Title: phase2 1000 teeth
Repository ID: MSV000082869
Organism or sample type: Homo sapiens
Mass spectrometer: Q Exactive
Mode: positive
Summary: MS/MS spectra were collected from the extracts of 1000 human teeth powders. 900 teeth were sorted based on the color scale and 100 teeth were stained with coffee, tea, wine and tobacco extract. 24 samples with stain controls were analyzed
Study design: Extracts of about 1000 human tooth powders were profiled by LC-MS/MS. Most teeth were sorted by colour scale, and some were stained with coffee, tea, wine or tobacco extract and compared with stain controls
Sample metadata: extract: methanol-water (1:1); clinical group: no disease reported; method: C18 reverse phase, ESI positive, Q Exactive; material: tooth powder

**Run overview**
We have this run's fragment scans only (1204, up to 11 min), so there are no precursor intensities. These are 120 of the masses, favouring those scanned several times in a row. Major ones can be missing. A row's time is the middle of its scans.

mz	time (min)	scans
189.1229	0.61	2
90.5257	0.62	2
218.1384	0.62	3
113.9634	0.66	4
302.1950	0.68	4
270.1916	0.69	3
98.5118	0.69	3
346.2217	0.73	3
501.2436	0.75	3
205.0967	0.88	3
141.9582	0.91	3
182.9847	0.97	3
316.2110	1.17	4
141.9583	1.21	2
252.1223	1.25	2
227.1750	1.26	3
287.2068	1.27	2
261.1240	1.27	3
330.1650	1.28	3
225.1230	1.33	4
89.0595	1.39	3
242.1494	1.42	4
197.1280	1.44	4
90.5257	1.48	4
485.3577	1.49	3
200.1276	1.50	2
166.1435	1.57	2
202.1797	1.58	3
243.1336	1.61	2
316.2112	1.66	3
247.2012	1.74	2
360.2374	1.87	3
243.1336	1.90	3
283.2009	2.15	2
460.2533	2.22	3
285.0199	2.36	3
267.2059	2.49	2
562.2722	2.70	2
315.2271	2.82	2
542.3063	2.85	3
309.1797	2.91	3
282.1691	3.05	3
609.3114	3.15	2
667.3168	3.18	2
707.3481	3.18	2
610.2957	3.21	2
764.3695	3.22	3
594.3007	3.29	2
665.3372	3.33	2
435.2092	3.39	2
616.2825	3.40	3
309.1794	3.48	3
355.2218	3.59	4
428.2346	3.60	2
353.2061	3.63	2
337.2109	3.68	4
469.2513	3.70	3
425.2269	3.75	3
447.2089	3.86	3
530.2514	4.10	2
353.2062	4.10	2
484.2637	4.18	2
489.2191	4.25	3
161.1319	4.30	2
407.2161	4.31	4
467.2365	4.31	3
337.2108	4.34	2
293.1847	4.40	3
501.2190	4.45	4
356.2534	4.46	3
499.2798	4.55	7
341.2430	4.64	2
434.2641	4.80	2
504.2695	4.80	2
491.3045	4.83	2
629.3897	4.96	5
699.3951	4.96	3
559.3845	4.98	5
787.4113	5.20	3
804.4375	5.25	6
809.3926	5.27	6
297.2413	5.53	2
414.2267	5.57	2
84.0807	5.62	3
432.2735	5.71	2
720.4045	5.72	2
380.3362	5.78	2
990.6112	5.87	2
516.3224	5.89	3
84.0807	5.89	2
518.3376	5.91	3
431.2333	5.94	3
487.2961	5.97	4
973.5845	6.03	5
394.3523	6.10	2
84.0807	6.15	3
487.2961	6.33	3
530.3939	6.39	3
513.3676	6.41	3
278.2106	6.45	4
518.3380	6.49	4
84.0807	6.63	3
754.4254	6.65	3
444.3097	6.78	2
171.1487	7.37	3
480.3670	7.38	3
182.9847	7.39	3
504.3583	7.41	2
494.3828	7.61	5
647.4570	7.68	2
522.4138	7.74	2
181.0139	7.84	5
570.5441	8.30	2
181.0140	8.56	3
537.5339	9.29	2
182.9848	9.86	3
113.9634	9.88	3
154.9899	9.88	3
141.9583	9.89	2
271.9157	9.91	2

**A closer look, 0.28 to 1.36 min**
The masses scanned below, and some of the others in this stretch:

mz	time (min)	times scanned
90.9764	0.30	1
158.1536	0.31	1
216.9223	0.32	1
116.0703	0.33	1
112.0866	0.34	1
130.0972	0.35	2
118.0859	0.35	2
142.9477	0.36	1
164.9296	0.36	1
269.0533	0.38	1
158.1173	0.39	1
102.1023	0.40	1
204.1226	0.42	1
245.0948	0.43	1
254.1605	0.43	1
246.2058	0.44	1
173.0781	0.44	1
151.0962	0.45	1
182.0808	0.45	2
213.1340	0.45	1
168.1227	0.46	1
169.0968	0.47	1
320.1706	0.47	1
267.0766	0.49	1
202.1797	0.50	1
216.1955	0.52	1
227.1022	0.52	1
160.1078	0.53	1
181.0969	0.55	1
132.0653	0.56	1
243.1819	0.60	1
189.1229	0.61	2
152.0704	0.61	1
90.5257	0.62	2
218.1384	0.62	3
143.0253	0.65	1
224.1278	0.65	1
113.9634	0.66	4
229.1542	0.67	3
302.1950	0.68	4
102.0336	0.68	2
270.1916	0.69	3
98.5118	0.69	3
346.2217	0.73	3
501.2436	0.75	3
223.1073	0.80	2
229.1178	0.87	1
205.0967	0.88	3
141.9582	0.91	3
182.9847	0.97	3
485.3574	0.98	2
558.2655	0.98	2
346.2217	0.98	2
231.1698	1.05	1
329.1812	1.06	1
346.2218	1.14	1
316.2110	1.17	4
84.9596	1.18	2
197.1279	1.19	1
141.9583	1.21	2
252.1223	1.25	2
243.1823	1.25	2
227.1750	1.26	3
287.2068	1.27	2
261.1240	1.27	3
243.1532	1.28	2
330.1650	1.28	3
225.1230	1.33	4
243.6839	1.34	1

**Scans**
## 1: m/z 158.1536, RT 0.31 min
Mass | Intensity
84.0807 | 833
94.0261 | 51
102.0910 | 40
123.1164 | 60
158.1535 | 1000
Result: Ion C9H20NO+, likely [M+H]+ of C9H19NO; structure open. (p = 0.91).
Peak formulas, by exact mass: 84.0807 C5H10N+ (C4H10O lost) | 102.0910 C5H12NO+ (C4H8 lost) | 123.1164 C9H15+ (H2O + NH3 lost) | 158.1535 C9H20NO+ (precursor)

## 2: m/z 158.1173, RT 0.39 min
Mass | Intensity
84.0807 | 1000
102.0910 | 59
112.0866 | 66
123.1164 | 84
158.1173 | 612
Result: Ion C8H16NO2+, likely [M+H]+ of C8H15NO2; structure open. (p = 0.94).
Peak formulas, by exact mass: 84.0807 C5H10N+ (C3H6O2 lost) | 102.0910 C5H12NO+ (C3H4O lost) | 158.1173 C8H16NO2+ (precursor)

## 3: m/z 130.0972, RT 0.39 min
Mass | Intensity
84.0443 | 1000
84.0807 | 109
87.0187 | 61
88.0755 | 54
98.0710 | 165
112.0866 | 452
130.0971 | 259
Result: The ion is C5H12N3O+. May be an in-source fragment. (p = 1.00).
Peak formulas, by exact mass: 84.0443 C4H6NO+ (CH6N2 lost) | 88.0755 C4H10NO+ (CH2N2 lost) | 98.0710 C4H8N3+ (CH4O lost) | 112.0866 C5H10N3+ (H2O lost) | 130.0971 C5H12N3O+ (precursor)

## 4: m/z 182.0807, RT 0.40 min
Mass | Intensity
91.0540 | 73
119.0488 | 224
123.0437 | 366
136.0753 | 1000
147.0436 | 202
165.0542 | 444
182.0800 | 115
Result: C9H11NO3, seen as [M+H]+. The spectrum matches Tyrosine, c1cc(O)ccc1CC(N)C(=O)O (MSI level 2). Class: Carboxylic acids and derivatives.
Peak formulas, by exact mass: 91.0540 C7H7+ (C2H5NO3 lost) | 119.0488 C8H7O+ (CH5NO2 lost) | 123.0437 C7H7O2+ (C2H5NO lost) | 136.0753 C8H10NO+ (CH2O2 lost) | 147.0436 C9H7O2+ (H2O + NH3 lost) | 165.0542 C9H9O3+ (NH3 lost) | 182.0800 C9H12NO3+ (precursor)

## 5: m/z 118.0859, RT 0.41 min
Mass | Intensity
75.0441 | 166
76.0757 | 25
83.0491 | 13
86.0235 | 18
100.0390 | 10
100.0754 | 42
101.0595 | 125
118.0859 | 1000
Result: The ion is C5H12NO2+. (p = 1.00).
Peak formulas, by exact mass: 75.0441 C3H7O2+ (C2H5N lost) | 76.0757 C3H10NO+ (C2H2O lost) | 83.0491 C5H7O+ (H2O + NH3 lost) | 100.0754 C5H10NO+ (H2O lost) | 101.0595 C5H9O2+ (NH3 lost) | 118.0859 C5H12NO2+ (precursor)

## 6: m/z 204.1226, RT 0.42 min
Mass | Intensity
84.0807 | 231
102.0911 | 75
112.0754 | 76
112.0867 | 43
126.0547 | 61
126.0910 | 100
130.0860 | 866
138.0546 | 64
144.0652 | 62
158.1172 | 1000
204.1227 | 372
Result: The ion is C9H18NO4+. (p = 1.00). Class: Carboxylic acids and derivatives.
Peak formulas, by exact mass: 84.0807 C5H10N+ | 102.0911 C5H12NO+ | 112.0754 C6H10NO+ (C3H8O3 lost) | 126.0547 C6H8NO2+ | 126.0910 C7H12NO+ (C2H6O3 lost) | 130.0860 C6H12NO2+ (C3H6O2 lost) | 138.0546 C7H8NO2+ | 144.0652 C6H10NO3+ (C3H8O lost) | 158.1172 C8H16NO2+ (CH2O2 lost) | 204.1227 C9H18NO4+ (precursor)

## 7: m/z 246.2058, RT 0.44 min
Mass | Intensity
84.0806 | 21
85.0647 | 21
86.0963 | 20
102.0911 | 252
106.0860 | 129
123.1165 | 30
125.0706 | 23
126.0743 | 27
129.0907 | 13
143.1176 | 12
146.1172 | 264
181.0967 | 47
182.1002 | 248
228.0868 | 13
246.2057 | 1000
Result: The ion is C13H28NO3+. (p = 0.98).
Ranked candidates for C13H27NO3 [M+H]+: CC1(C)CC(O)CC(C)(C)N1CCOCCO (in silico): 20% | CC1(C)CC(OCCO)CC(C)(C)N1CCO: 7% | other: 73%
Peak formulas, by exact mass: 84.0806 C5H10N+ | 85.0647 C5H9O+ | 86.0963 C5H12N+ | 102.0911 C5H12NO+ | 106.0860 C4H12NO2+ | 123.1165 C9H15+ | 129.0907 C7H13O2+ | 146.1172 C7H16NO2+ | 246.2057 C13H28NO3+ (precursor)

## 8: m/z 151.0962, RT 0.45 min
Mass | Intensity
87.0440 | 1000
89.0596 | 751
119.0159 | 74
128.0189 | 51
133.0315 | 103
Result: The ion is C6H15O4+. (p = 1.00). Class: Organooxygen compounds.
Peak formulas, by exact mass: 87.0440 C4H7O2+ | 89.0596 C4H9O2+ (C2H6O2 lost)

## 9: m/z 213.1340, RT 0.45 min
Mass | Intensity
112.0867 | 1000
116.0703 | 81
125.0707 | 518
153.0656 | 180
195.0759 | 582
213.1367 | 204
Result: Ion C9H17N4O2+, likely [M+H]+ of C9H16N4O2; structure open. (p = 0.80).
Peak formulas, by exact mass: 112.0867 C5H10N3+ | 116.0703 C5H10NO2+ (C4H7N3 lost) | 125.0707 C6H9N2O+ (C3H8N2O lost) | 153.0656 C7H9N2O2+ (C2H8N2 lost)

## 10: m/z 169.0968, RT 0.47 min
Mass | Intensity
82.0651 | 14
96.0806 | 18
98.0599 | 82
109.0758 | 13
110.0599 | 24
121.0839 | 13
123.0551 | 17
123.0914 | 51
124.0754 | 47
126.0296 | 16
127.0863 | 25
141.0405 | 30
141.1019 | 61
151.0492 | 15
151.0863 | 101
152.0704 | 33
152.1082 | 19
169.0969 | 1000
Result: The ion is C8H13N2O2+. (p = 1.00).
Peak formulas, by exact mass: 82.0651 C5H8N+ (C3H5NO2 lost) | 96.0806 C6H10N+ (C2H3NO2 lost) | 98.0599 C5H8NO+ (C3H5NO lost) | 109.0758 C6H9N2+ (C2H4O2 lost) | 110.0599 C6H8NO+ (C2H5NO lost) | 123.0551 C6H7N2O+ (C2H6O lost) | 123.0914 C7H11N2+ (CH2O2 lost) | 124.0754 C7H10NO+ (CH3NO lost) | 127.0863 C6H11N2O+ (C2H2O lost) | 141.1019 C7H13N2O+ (CO lost) | 151.0863 C8H11N2O+ (H2O lost) | 152.0704 C8H10NO2+ (NH3 lost) | 169.0969 C8H13N2O2+ (precursor)

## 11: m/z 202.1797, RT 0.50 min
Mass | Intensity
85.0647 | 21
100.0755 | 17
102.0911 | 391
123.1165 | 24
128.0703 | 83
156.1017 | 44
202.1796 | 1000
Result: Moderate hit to 4-Hydroxy-1-(2-hydroxyethyl)-2,2,6,6-tetramethylpiperidine, CC1(C)CC(O)CC(C)(C)N1CCO; C11H23NO2 as [M+H]+. The formula is firmer than the structure.
Peak formulas, by exact mass: 85.0647 C5H9O+ | 102.0911 C5H12NO+ | 123.1165 C9H15+ | 202.1796 C11H24NO2+ (precursor)

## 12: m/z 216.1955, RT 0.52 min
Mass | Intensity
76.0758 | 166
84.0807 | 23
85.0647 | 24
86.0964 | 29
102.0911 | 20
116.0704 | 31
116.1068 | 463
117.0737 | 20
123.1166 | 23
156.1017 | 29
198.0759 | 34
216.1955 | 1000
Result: Ion C12H26NO2+, likely [M+H]+ of C12H25NO2; structure open. (p = 0.98).
Ranked candidates for C12H25NO2 [M+H]+: 1-(2-hydroxypropyl)-2,2,6,6-tetramethylpiperidin-4-ol, CC(O)CN1C(C)(C)CC(O)CC1(C)C: 9% | 1-(2-methoxyethyl)-2,2,6,6-tetramethylpiperidin-4-ol, COCCN1C(C)(C)CC(O)CC1(C)C: 7% | 1-(3-hydroxypropyl)-2,2,6,6-tetramethylpiperidin-4-ol, CC1(C)CC(O)CC(C)(C)N1CCCO (in silico): 5% | other: 79%
Peak formulas, by exact mass: 76.0758 C3H10NO+ | 84.0807 C5H10N+ | 85.0647 C5H9O+ | 86.0964 C5H12N+ | 102.0911 C5H12NO+ | 116.0704 C5H10NO2+ | 116.1068 C6H14NO+ | 123.1166 C9H15+ | 216.1955 C12H26NO2+ (precursor)

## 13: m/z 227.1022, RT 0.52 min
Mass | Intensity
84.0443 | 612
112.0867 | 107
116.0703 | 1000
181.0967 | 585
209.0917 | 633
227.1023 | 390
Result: Level 3: C10H14N2O4 | [M+H]+ | PyroGlu-Pro or isomer | O=C1CCC(C(=O)N2CCCC2C(=O)O)N1. Compound class: Carboxylic acids and derivatives.
Peak formulas, by exact mass: 84.0443 C4H6NO+ | 116.0703 C5H10NO2+ | 181.0967 C9H13N2O2+ (CH2O2 lost) | 209.0917 C10H13N2O3+ (H2O lost) | 227.1023 C10H15N2O4+ (precursor)

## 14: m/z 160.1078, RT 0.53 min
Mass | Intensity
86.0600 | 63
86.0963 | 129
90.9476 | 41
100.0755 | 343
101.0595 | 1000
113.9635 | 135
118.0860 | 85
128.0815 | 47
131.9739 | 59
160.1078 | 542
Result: Ion C6H14N3O2+, likely [M+H]+ of C6H13N3O2; structure open. (p = 0.99). Class: Carboxylic acids and derivatives.
Ranked candidates for C6H13N3O2 [M+H]+: Guanidinobutyric acid methyl ester, COC(=O)CCCNC(=N)N: 38% | delta-guanidinovaleric acid, N=C(N)NCCCCC(=O)O: 7% | other: 55%
Peak formulas, by exact mass: 86.0600 C4H8NO+ (C2H6N2O lost) | 86.0963 C5H12N+ (CH2N2O2 lost) | 100.0755 C5H10NO+ (CH4N2O lost) | 101.0595 C5H9O2+ (CH5N3 lost) | 118.0860 C5H12NO2+ (CH2N2 lost) | 128.0815 C5H10N3O+ (CH4O lost) | 160.1078 C6H14N3O2+ (precursor)

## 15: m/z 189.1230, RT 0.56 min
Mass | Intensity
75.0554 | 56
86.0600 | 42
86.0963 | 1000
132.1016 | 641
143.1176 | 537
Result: Ion C8H17N2O3+, likely [M+H]+ of C8H16N2O3; structure open. (p = 0.98). Class: Carboxylic acids and derivatives.
Ranked candidates for C8H16N2O3 [M+H]+: Gly-Ile, CCC(C)C(NC(=O)CN)C(=O)O: 16% | Gly-Leu, CC(C)CC(NC(=O)CN)C(=O)O: 12% | other: 72%
Peak formulas, by exact mass: 75.0554 C2H7N2O+ | 86.0600 C4H8NO+ | 86.0963 C5H12N+ | 132.1016 C6H14NO2+ (C2H3NO lost) | 143.1176 C7H15N2O+ (CH2O2 lost)

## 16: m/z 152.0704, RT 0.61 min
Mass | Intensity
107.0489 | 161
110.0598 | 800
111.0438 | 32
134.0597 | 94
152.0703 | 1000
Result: The ion is C8H10NO2+. (p = 1.00).
Peak formulas, by exact mass: 107.0489 C7H7O+ (CH3NO lost) | 110.0598 C6H8NO+ (C2H2O lost) | 111.0438 C6H7O2+ (C2H3N lost) | 134.0597 C8H8NO+ (H2O lost) | 152.0703 C8H10NO2+ (precursor)

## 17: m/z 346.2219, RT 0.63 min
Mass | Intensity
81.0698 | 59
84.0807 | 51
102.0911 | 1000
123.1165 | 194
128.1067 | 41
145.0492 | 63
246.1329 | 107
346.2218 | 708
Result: The ion is C17H32NO6+. (p = 0.99).
Peak formulas, by exact mass: 81.0698 C6H9+ | 84.0807 C5H10N+ | 102.0911 C5H12NO+ | 123.1165 C9H15+ | 128.1067 C7H14NO+ | 145.0492 C6H9O4+ | 246.1329 C11H20NO5+ | 346.2218 C17H32NO6+ (precursor)

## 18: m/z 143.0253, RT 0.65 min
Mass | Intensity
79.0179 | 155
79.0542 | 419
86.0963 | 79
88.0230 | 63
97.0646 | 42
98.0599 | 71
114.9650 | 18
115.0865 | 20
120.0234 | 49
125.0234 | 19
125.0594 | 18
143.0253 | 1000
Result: By mass alone: 79.0542 C6H7+, 79.0179 C5H3O+.

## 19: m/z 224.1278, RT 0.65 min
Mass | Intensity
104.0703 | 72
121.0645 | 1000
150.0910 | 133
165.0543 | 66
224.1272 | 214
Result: The ion is C12H18NO3+. (p = 1.00).
Peak formulas, by exact mass: 104.0703 C4H10NO2+ | 121.0645 C8H9O+ | 150.0910 C9H12NO+ (C3H6O2 lost) | 165.0543 C9H9O3+ (C3H9N lost) | 224.1272 C12H18NO3+ (precursor)

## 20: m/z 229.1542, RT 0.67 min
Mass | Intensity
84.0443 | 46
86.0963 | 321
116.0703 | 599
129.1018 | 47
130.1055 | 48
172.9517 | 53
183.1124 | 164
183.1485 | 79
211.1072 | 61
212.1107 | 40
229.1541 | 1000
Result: Ion C11H21N2O3+, likely [M+H]+ of C11H20N2O3; structure open. (p = 0.97).
Ranked candidates for C11H20N2O3 [M+H]+: Leucylproline, CC(C)CC(N)C(=O)N1CCCC1C(=O)O: 5% | Pro-ile, CCC(C)C(NC(=O)C1CCCN1)C(=O)O: 4% | H-Ile-Pro-OH, CCC(C)C(N)C(=O)N1CCCC1C(=O)O: 4% | other: 87%
Peak formulas, by exact mass: 84.0443 C4H6NO+ | 86.0963 C5H12N+ | 116.0703 C5H10NO2+ | 129.1018 C6H13N2O+ | 183.1124 C9H15N2O2+ (C2H6O lost) | 183.1485 C10H19N2O+ (CH2O2 lost) | 229.1541 C11H21N2O3+ (precursor)

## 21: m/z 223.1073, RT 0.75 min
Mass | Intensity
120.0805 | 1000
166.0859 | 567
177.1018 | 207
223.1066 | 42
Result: C11H14N2O3, seen as [M+H]+. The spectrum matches Glycyl-L-phenylalanine, NCC(=O)NC(Cc1ccccc1)C(=O)O (MSI level 2).
Peak formulas, by exact mass: 120.0805 C8H10N+ phenylalanine immonium | 166.0859 C9H12NO2+ from *NC(Cc1ccccc1)C(=O)O | 177.1018 C10H13N2O+ (CH2O2 lost) | 223.1066 C11H15N2O3+ (precursor)

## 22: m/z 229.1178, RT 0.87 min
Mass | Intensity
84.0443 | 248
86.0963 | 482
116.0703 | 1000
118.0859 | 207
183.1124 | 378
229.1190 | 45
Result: Ion C10H17N2O4+, likely [M+H]+ of C10H16N2O4; structure open. (p = 0.88). Class: Carboxylic acids and derivatives.
Ranked candidates for C10H16N2O4 [M+H]+: Pyroglutamylvaline, CC(C)C(NC(=O)C1CCC(=O)N1)C(=O)O: 24% | Hydroxyprolyl-Proline, O=C(O)C1CCCN1C(=O)C1CC(O)CN1: 3% | CC(C)C(N)C(=O)N1C(=O)CCC1C(=O)O: 3% | other: 70%
Peak formulas, by exact mass: 84.0443 C4H6NO+ | 86.0963 C5H12N+ | 116.0703 C5H10NO2+ | 118.0859 C5H12NO2+ | 183.1124 C9H15N2O2+ (CH2O2 lost) | 229.1190 C10H17N2O4+ (precursor)

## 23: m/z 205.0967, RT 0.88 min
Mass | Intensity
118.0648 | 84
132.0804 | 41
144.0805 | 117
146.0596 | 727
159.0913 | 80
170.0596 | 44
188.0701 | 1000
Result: [M+H]+, C11H12N2O2, NC(Cc1c[nH]c2ccccc12)C(=O)O, Tryptophan [level 2] Could also be O=C(O)CNCc1c[nH]c2ccccc12.
Peak formulas, by exact mass: 118.0648 C8H8N+ (C3H5NO2 lost) | 132.0804 C9H10N+ (C2H3NO2 lost) | 144.0805 C10H10N+ (CH3NO2 lost) | 146.0596 C9H8NO+ (C2H5NO lost) | 159.0913 C10H11N2+ (CH2O2 lost) | 170.0596 C11H8NO+ (H2O + NH3 lost) | 188.0701 C11H10NO2+ (NH3 lost)

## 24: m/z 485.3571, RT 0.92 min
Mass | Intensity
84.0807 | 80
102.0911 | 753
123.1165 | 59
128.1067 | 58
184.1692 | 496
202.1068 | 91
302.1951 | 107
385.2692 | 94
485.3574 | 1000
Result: Ion C26H49N2O6+, likely [M+H]+ of C26H48N2O6; structure open. (p = 0.98). Class: Piperidines.
Ranked candidates for C26H48N2O6 [M+H]+: CC1(C)CC(OC(=O)CCC(=O)OC2CC(C)(C)N(CCO)C(C)(C)C2)CC(C)(C)N1CCO: 49% | CCON1C(C)(C)CC(OC(=O)CCC(=O)OC2CC(C)(C)N(OCC)C(C)(C)C2)CC1(C)C: 5% | other: 46%
Peak formulas, by exact mass: 84.0807 C5H10N+ | 102.0911 C5H12NO+ | 123.1165 C9H15+ | 128.1067 C7H14NO+ | 184.1692 C11H22NO+ | 202.1068 C9H16NO4+ | 302.1951 C15H28NO5+ | 385.2692 C20H37N2O5+ | 485.3574 C26H49N2O6+ (precursor)

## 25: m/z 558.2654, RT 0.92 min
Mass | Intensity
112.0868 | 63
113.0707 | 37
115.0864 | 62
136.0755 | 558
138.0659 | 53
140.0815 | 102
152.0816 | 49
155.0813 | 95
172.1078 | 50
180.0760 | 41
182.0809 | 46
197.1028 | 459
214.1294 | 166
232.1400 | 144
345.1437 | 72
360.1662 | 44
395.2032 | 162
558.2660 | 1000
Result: Ion C26H36N7O7+, likely [M+H]+ of C26H35N7O7; structure open. (p = 1.00).
Ranked candidates for C26H35N7O7 [M+H]+: N=C(N)NCCCC(NC(=O)CN)C(=O)NC(Cc1ccc(O)cc1)C(=O)NC(Cc1ccc(O)cc1)C(=O)O (in silico): 13% | other: 87%
Peak formulas, by exact mass: 112.0868 C5H10N3+ | 113.0707 C5H9N2O+ | 115.0864 C5H11N2O+ | 136.0755 C8H10NO+ | 138.0659 C6H8N3O+ | 140.0815 C6H10N3O+ | 152.0816 C7H10N3O+ | 155.0813 C7H11N2O2+ | 172.1078 C7H14N3O2+ | 180.0760 C8H10N3O2+ | 182.0809 C9H12NO3+ | 197.1028 C8H13N4O2+ | 214.1294 C8H16N5O2+ | 232.1400 C8H18N5O3+ | 345.1437 C18H21N2O5+ | 360.1662 C17H22N5O4+ | 395.2032 C17H27N6O5+ | 558.2660 C26H36N7O7+ (precursor)

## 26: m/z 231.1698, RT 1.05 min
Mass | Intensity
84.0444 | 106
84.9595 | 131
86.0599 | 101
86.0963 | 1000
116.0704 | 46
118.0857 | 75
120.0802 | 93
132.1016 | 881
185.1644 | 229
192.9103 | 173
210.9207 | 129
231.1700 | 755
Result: Ion C11H23N2O3+, likely [M+H]+ of C11H22N2O3; structure open. (p = 0.99). Class: Carboxylic acids and derivatives.
Ranked candidates for C11H22N2O3 [M+H]+: Valylleucine, CC(C)CC(NC(=O)C(N)C(C)C)C(=O)O: 6% | ValylIsoleucine, CCC(C)C(NC(=O)C(N)C(C)C)C(=O)O: 6% | other: 88%
Peak formulas, by exact mass: 84.0444 C4H6NO+ | 86.0599 C4H8NO+ | 86.0963 C5H12N+ | 116.0704 C5H10NO2+ | 118.0857 C5H12NO2+ | 120.0802 C8H10N+ | 132.1016 C6H14NO2+ (C5H9NO lost) | 185.1644 C10H21N2O+ (CH2O2 lost) | 231.1700 C11H23N2O3+ (precursor)

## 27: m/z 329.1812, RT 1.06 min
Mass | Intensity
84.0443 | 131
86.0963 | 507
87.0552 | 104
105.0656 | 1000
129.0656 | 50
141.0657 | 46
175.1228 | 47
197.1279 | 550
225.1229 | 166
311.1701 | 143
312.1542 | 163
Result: Ion C14H25N4O5+, likely [M+H]+ of C14H24N4O5; structure open. (p = 0.93).
Ranked candidates for C14H24N4O5 [M+H]+: CC(C)CC(NC(=O)C1CCC(=O)N1)C(=O)NC(CO)C(N)=O (in silico): 19% | other: 81%
Peak formulas, by exact mass: 84.0443 C4H6NO+ | 86.0963 C5H12N+ | 87.0552 C3H7N2O+ | 105.0656 C3H9N2O2+ | 129.0656 C5H9N2O2+ | 141.0657 C6H9N2O2+ | 175.1228 C11H15N2+ | 197.1279 C10H17N2O2+ | 225.1229 C11H17N2O3+ | 311.1701 C14H23N4O4+ (H2O lost) | 312.1542 C14H22N3O5+ (NH3 lost)

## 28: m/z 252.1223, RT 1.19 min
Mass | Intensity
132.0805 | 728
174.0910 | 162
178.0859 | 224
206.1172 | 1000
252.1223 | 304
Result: Ion C13H18NO4+, likely [M+H]+ of C13H17NO4; structure open. (p = 0.98). Class: Carboxylic acids and derivatives.
Ranked candidates for C13H17NO4 [M+H]+: 2-[(2-ethoxy-2-oxoethyl)amino]-3-phenylpropanoic acid, CCOC(=O)CNC(Cc1ccccc1)C(=O)O: 19% | 2-[(2-ethoxyacetyl)amino]-3-phenylpropanoic acid, CCOCC(=O)NC(Cc1ccccc1)C(=O)O: 13% | other: 68%
Peak formulas, by exact mass: 132.0805 C9H10N+ | 174.0910 C11H12NO+ (C2H6O3 lost) | 178.0859 C10H12NO2+ (C3H6O2 lost) | 206.1172 C12H16NO2+ (CH2O2 lost) | 252.1223 C13H18NO4+ (precursor)

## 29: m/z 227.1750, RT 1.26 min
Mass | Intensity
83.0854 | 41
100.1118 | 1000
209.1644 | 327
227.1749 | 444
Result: The ion is C12H23N2O2+. (p = 1.00).
Peak formulas, by exact mass: 83.0854 C6H11+ | 100.1118 C6H14N+ | 209.1644 C12H21N2O+ (H2O lost) | 227.1749 C12H23N2O2+ (precursor)

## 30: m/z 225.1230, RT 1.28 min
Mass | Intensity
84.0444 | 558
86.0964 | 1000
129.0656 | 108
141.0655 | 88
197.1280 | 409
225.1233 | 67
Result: The ion is C11H17N2O3+. (p = 1.00). Class: Carboxylic acids and derivatives.
Ranked candidates: Pyroglutamylleucine, CC(C)CC(NC(=O)C1CCC(=O)N1)C(=O)O as [M+H-H2O]+: 14% | CC(C)CC1NC(=O)C(CCC(=O)O)NC1=O as [M+H-H2O]+: 13% | CC(C)CC1NC(=O)C2CC(=O)CN2C1=O as [M+H]+ (in silico): 3% | other: 70%
Peak formulas, by exact mass: 84.0444 C4H6NO+ | 86.0964 C5H12N+ | 129.0656 C5H9N2O2+ (C6H8O lost) | 141.0655 C6H9N2O2+ (C5H8O lost) | 197.1280 C10H17N2O2+ (CO lost) | 225.1233 C11H17N2O3+ (precursor)

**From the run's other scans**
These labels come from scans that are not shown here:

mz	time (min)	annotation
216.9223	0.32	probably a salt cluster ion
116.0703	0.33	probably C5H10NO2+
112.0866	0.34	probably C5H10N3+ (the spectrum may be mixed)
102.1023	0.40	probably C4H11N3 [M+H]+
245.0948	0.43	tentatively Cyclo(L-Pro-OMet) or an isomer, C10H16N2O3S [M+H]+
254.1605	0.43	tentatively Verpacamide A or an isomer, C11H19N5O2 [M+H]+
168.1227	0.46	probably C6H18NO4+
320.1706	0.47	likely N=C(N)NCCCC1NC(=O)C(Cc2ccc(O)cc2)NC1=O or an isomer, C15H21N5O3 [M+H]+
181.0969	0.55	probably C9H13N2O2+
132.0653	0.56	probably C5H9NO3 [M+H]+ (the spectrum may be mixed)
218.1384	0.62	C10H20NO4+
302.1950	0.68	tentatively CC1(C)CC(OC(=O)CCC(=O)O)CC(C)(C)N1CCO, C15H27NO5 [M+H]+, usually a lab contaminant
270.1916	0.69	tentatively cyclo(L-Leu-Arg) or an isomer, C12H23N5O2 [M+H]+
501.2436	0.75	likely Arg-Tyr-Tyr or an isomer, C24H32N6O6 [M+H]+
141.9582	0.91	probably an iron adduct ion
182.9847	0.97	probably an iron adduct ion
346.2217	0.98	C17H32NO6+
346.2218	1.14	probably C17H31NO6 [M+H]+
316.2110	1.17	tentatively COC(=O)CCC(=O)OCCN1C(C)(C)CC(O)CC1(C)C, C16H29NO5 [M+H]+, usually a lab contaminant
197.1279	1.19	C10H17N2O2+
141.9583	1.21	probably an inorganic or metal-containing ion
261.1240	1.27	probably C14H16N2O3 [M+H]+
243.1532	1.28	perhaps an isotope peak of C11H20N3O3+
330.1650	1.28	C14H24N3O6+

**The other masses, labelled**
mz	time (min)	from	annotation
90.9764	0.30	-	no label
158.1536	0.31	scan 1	probably C9H19NO [M+H]+
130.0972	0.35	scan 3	C5H12N3O+
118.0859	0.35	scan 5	C5H12NO2+
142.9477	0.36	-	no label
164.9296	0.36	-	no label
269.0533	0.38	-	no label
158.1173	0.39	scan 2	probably C8H15NO2 [M+H]+
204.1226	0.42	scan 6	C9H18NO4+
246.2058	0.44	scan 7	C13H28NO3+
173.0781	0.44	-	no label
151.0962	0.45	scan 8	C6H15O4+
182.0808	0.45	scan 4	putatively Tyrosine, C9H11NO3 [M+H]+
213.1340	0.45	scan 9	probably C9H16N4O2 [M+H]+
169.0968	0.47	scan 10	C8H13N2O2+
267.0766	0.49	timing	probably [M+Na]+ of the molecule that gives 245.0948 (tentatively Cyclo(L-Pro-OMet) or an isomer)
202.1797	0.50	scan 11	tentatively 4-Hydroxy-1-(2-hydroxyethyl)-2,2,6,6-tetramethylpiperidine or an isomer, C11H23NO2 [M+H]+, usually a lab contaminant
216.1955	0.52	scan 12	probably C12H25NO2 [M+H]+
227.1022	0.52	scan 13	tentatively PyroGlu-Pro or an isomer, C10H14N2O4 [M+H]+
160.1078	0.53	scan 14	probably C6H13N3O2 [M+H]+
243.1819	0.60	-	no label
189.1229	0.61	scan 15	probably C8H16N2O3 [M+H]+
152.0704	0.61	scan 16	C8H10NO2+
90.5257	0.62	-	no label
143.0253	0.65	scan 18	no label
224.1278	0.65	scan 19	C12H18NO3+
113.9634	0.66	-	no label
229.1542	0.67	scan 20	probably C11H20N2O3 [M+H]+
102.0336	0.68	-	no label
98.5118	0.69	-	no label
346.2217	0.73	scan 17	C17H32NO6+
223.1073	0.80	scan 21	putatively Glycyl-L-phenylalanine, C11H14N2O3 [M+H]+
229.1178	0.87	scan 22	probably C10H16N2O4 [M+H]+
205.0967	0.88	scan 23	putatively Tryptophan or an isomer, C11H12N2O2 [M+H]+
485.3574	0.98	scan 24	probably C26H48N2O6 [M+H]+
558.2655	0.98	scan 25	probably C26H35N7O7 [M+H]+
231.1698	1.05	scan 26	probably C11H22N2O3 [M+H]+
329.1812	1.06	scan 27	probably C14H24N4O5 [M+H]+
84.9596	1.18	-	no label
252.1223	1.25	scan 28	probably C13H17NO4 [M+H]+
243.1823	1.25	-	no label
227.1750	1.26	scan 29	C12H23N2O2+
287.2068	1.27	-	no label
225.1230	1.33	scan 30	C11H17N2O3+
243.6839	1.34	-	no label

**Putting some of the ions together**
- At 0.43 min, 2 masses probably come from one molecule, tentatively Cyclo(L-Pro-OMet) or an isomer (C10H16N2O3S): 245.0948 [M+H]+ and 267.0766 [M+Na]+.